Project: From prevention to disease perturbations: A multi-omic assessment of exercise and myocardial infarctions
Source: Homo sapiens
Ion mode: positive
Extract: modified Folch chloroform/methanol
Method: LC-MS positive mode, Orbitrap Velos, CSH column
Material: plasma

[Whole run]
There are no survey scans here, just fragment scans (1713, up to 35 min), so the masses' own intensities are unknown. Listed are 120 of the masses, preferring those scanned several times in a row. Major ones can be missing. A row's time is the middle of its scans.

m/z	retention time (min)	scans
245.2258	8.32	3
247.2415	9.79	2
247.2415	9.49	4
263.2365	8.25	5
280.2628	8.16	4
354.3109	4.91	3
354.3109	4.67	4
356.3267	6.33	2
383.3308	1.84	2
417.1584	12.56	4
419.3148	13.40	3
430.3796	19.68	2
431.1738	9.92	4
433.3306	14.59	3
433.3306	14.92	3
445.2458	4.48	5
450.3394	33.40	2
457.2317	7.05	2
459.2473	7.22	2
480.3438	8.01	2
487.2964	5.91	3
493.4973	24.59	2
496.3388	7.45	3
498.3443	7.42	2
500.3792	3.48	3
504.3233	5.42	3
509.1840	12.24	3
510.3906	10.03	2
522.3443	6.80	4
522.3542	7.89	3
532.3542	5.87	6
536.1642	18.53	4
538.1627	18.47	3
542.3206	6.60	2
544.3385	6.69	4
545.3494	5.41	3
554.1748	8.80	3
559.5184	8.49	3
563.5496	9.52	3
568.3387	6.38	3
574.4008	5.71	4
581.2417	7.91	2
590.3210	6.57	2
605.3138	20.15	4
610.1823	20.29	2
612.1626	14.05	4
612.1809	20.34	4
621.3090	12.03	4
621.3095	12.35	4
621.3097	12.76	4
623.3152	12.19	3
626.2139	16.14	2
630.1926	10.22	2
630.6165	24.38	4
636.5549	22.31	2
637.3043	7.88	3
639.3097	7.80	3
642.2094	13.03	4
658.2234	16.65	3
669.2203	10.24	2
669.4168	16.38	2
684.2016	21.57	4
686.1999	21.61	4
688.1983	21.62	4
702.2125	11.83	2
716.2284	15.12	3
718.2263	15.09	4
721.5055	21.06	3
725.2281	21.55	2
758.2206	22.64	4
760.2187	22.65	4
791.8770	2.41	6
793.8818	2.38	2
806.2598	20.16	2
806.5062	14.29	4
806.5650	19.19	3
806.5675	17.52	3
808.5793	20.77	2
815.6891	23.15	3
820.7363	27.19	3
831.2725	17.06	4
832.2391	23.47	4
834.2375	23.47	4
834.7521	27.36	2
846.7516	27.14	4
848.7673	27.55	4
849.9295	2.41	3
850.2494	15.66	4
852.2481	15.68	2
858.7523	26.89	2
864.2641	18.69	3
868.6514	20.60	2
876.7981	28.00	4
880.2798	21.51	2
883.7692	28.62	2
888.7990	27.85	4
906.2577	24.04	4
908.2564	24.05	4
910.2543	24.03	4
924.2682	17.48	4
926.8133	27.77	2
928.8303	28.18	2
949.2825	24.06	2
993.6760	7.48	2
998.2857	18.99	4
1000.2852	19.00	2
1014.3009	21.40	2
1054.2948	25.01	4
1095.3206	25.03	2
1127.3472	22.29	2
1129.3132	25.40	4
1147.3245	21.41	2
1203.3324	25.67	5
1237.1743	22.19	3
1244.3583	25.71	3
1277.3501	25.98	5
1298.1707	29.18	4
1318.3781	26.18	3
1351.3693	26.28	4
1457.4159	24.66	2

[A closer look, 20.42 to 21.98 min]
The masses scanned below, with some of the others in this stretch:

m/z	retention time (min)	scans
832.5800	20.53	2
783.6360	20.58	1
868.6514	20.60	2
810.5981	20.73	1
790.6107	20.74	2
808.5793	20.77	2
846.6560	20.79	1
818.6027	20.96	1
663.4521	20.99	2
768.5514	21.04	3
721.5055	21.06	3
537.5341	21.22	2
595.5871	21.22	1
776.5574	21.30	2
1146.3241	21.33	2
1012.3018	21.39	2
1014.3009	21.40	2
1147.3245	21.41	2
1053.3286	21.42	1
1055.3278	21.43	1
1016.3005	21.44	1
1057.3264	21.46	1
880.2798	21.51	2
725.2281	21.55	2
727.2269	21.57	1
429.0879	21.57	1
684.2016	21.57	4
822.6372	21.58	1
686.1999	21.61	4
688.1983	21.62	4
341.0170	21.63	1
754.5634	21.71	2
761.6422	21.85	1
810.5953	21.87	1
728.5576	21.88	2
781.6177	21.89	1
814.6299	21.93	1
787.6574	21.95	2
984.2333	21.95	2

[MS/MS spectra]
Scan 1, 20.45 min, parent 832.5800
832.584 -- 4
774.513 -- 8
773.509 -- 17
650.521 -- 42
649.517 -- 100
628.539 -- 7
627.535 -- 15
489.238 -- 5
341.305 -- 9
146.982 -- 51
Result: Best ion formula, uncertain: C46H84NNaO8P+. Class: Glycerophospholipids.
Peaks:
- 146.982 C2H5NaO4P+
- 341.305 C21H41O3+
- 489.238 C25H39NaO6P+
- 627.535 C41H71O4+
- 773.509 C43H75NaO8P+ (loss of C3H9N)
- 832.584 C46H84NNaO8P+ precursor

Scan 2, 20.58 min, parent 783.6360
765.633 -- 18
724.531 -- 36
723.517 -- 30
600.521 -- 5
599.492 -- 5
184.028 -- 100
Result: Ion C45H88N2O6P+, likely [M+H]+ of C45H87N2O6P; structure open. A better scan would help confirm this.
Peaks:
- 184.028 C8H9O3P+•
- 599.492 C34H68N2O4P+

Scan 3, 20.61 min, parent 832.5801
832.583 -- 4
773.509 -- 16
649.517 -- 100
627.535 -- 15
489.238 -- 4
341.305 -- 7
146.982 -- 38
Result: Tentatively the lipid PC 38:4 (C46H84NO8P, [M+Na]+).
Peaks:
- 146.982 C2H5NaO4P+
- 341.305 C21H41O3+
- 489.238 C25H39NaO6P+
- 773.509 C43H75NaO8P+ (loss of C3H9N)
- 832.583 C46H84NNaO8P+ precursor

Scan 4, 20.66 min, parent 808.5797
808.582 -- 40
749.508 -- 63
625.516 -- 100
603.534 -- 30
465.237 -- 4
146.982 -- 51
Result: Best ion formula, uncertain: C44H84NNaO8P+. Class: Glycerophospholipids.
Peaks:
- 146.982 C2H5NaO4P+
- 749.508 C41H75NaO8P+ (loss of C3H9N)
- 808.582 C44H84NNaO8P+ precursor

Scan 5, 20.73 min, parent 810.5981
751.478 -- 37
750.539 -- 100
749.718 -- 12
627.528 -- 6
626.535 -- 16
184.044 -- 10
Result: Best ion formula, uncertain: C46H85NO8P+.

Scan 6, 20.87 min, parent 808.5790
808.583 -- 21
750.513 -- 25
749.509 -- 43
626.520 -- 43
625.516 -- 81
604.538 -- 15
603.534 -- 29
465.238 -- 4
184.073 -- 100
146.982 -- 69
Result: Best ion formula, uncertain: C44H84NNaO8P+. A better scan would help confirm this.
Peaks:
- 146.982 C2H5NaO4P+
- 749.509 C41H75NaO8P+ (loss of C3H9N)
- 750.513 C41H76NaO8P+•
- 808.583 C44H84NNaO8P+ precursor

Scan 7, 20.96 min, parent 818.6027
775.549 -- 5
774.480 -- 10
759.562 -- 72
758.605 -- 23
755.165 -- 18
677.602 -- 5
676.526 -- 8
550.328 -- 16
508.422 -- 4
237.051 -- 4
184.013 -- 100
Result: Probably PC O-40:7, C48H84NO7P, as [M+H]+. A better scan would help confirm this.
Peaks:
- 550.328 C30H49NO6P+
- 676.526 C37H75NO7P+

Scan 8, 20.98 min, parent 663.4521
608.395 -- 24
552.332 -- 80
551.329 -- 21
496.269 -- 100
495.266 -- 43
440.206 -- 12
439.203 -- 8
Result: [M+H]+ of C42H63O4P, probably Tris(2,4-di-tert-butylphenyl)phosphate, CC(C)(C)c1ccc(OP(=O)(Oc2ccc(C(C)(C)C)cc2C(C)(C)C)Oc2ccc(C(C)(C)C)cc2C(C)(C)C)c(C(C)(C)C)c1.

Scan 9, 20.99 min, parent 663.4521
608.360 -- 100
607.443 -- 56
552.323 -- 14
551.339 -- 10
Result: The ion is C42H64O4P+. A better scan would help confirm this. Much of the strong signal is not assigned to this ion.

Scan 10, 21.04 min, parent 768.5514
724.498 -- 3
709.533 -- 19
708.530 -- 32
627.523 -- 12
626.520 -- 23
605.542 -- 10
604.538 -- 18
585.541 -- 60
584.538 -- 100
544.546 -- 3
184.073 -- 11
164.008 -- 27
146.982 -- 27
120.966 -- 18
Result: Best ion formula, uncertain: C43H79NO8P+. Class: Glycerophospholipids.
Peaks:
- 184.073 C5H15NO4P+
- 627.523 C40H69NO4+•
- 708.530 C41H75NO6P+ (loss of C2H4O2)

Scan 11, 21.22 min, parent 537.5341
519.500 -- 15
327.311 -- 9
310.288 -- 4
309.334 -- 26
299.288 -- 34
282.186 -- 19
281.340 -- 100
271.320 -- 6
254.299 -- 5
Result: Best ion formula, uncertain: C34H69N2O2+. A better scan would help confirm this. Much of the strong signal is not assigned to this ion.

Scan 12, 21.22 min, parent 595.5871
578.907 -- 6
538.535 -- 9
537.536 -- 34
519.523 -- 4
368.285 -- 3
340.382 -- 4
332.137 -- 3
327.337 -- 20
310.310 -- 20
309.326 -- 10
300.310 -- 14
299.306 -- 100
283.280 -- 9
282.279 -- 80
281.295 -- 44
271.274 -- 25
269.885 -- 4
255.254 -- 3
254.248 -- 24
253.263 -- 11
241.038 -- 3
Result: Tentative formulas, best first: C36H75N4O2+, score 0.18.

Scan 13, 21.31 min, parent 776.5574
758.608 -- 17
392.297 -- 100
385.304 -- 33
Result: Best ion formula, uncertain: C45H79NO7P+. A better scan would help confirm this.

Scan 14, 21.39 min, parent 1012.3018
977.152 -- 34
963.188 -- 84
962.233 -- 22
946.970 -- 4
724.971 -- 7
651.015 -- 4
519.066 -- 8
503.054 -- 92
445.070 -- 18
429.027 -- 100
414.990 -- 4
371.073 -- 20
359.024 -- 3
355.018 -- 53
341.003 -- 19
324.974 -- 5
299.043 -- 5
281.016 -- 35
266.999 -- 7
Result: Reads as siloxane background ion. A better scan would help confirm this.

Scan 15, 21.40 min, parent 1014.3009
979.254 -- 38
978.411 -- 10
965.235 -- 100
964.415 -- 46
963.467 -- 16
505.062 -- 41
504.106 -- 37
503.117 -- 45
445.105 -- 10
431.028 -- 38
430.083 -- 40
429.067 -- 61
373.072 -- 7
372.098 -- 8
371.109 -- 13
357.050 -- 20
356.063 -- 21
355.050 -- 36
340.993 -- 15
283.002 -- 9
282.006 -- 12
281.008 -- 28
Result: Reads as siloxane background ion. A better scan would help confirm this.

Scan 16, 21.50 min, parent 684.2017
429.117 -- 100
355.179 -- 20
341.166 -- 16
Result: Reads as siloxane background ion. A better scan would help confirm this.

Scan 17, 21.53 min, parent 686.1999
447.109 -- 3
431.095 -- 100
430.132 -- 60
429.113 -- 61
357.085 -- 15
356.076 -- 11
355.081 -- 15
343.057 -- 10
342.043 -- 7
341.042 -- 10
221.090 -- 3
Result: Reads as siloxane background ion. A better scan would help confirm this.

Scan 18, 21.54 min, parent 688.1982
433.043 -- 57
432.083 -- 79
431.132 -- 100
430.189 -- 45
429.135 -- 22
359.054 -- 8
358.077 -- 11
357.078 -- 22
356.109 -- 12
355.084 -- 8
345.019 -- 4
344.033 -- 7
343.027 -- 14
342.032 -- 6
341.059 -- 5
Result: Tentative formulas, best first: C34H35NNaO13+, score 0.17.

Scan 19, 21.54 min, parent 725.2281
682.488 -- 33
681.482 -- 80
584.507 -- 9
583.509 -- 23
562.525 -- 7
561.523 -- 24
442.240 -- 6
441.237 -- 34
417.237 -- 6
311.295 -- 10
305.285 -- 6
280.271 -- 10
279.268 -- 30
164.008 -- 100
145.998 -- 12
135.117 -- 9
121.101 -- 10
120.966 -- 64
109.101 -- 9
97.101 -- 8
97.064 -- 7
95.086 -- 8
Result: Low-mass fragments fit 135.117 C10H15+, 121.101 C9H13+, 109.101 C8H13+, 97.101 C7H13+, 95.086 C7H11+.

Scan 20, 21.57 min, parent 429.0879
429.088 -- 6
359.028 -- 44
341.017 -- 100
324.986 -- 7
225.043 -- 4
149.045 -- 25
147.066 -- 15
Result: Reads as siloxane background ion.

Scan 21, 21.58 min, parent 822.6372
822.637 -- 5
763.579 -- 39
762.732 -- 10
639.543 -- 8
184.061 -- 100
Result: Tentatively the lipid PC O-40:5 (C48H88NO7P, [M+H]+). A better scan would help confirm this.
Peaks:
- 184.061 C8H10NO4+
- 822.637 C48H89NO7P+ precursor

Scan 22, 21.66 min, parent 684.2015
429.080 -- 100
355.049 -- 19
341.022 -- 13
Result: Reads as siloxane background ion. A better scan would help confirm this.

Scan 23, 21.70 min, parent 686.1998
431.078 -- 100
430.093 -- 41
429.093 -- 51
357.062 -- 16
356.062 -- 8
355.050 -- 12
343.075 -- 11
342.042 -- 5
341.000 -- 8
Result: Reads as siloxane background ion. A better scan would help confirm this.

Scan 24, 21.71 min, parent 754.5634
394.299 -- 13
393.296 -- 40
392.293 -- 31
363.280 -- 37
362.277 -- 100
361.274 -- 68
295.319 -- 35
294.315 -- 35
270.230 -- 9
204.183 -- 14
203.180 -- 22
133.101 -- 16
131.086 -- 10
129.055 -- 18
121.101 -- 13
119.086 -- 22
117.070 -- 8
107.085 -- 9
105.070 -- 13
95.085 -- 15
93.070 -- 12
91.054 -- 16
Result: Low-mass fragments fit 133.101 C10H13+, 131.086 C10H11+, 129.055 C6H9O3+, 121.101 C9H13+, 119.086 C9H11+, 117.070 C9H9+, 107.085 C8H11+, 105.070 C8H9+, 95.085 C7H11+, 93.070 C7H9+, 91.054 C7H7+. Possible markers: 91.054 (benzyl or tropylium).

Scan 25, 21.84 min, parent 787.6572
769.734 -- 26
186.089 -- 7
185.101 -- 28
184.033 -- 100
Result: Best ion formula, uncertain: C45H90N2O6P+. What was isolated is the M+2 isotope of that ion.

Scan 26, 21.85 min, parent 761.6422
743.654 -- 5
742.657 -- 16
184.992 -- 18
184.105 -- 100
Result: Best ion formula, uncertain: C43H88N2O6P+. What was isolated is the M+2 isotope of that ion.

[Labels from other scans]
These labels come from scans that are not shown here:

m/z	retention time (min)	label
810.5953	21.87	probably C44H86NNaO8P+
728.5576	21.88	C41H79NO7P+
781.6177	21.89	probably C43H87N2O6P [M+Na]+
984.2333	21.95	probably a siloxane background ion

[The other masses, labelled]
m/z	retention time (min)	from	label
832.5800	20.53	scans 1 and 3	tentatively PC 38:4, C46H84NO8P [M+Na]+
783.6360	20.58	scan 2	probably C45H87N2O6P [M+H]+
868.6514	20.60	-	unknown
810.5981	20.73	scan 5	tentatively C46H85NO8P+
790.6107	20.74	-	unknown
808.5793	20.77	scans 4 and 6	tentatively C44H84NNaO8P+
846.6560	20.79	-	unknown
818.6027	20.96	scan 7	likely PC O-40:7, C48H84NO7P [M+H]+
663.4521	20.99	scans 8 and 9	likely Tris(2,4-di-tert-butylphenyl)phosphate, C42H63O4P [M+H]+, usually a lab contaminant
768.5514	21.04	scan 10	tentatively C43H79NO8P+
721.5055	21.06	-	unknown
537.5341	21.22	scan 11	tentatively C34H69N2O2+ (the spectrum may be mixed)
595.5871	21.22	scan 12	unknown
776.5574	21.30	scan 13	tentatively C45H79NO7P+
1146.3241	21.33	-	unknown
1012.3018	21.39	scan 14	probably a siloxane background ion
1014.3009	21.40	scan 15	probably a siloxane background ion
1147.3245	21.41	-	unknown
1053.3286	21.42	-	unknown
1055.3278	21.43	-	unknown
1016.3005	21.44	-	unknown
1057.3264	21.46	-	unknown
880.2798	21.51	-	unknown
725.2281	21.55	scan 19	unknown
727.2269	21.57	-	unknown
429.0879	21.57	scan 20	probably a siloxane background ion
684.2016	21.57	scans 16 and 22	probably a siloxane background ion
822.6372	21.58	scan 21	tentatively PC O-40:5, C48H88NO7P [M+H]+
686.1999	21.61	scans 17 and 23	probably a siloxane background ion
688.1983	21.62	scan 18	unknown
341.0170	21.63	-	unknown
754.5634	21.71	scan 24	unknown
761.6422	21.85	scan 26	perhaps an isotope peak of C43H88N2O6P+
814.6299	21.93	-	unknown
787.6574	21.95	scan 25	perhaps an isotope peak of C45H90N2O6P+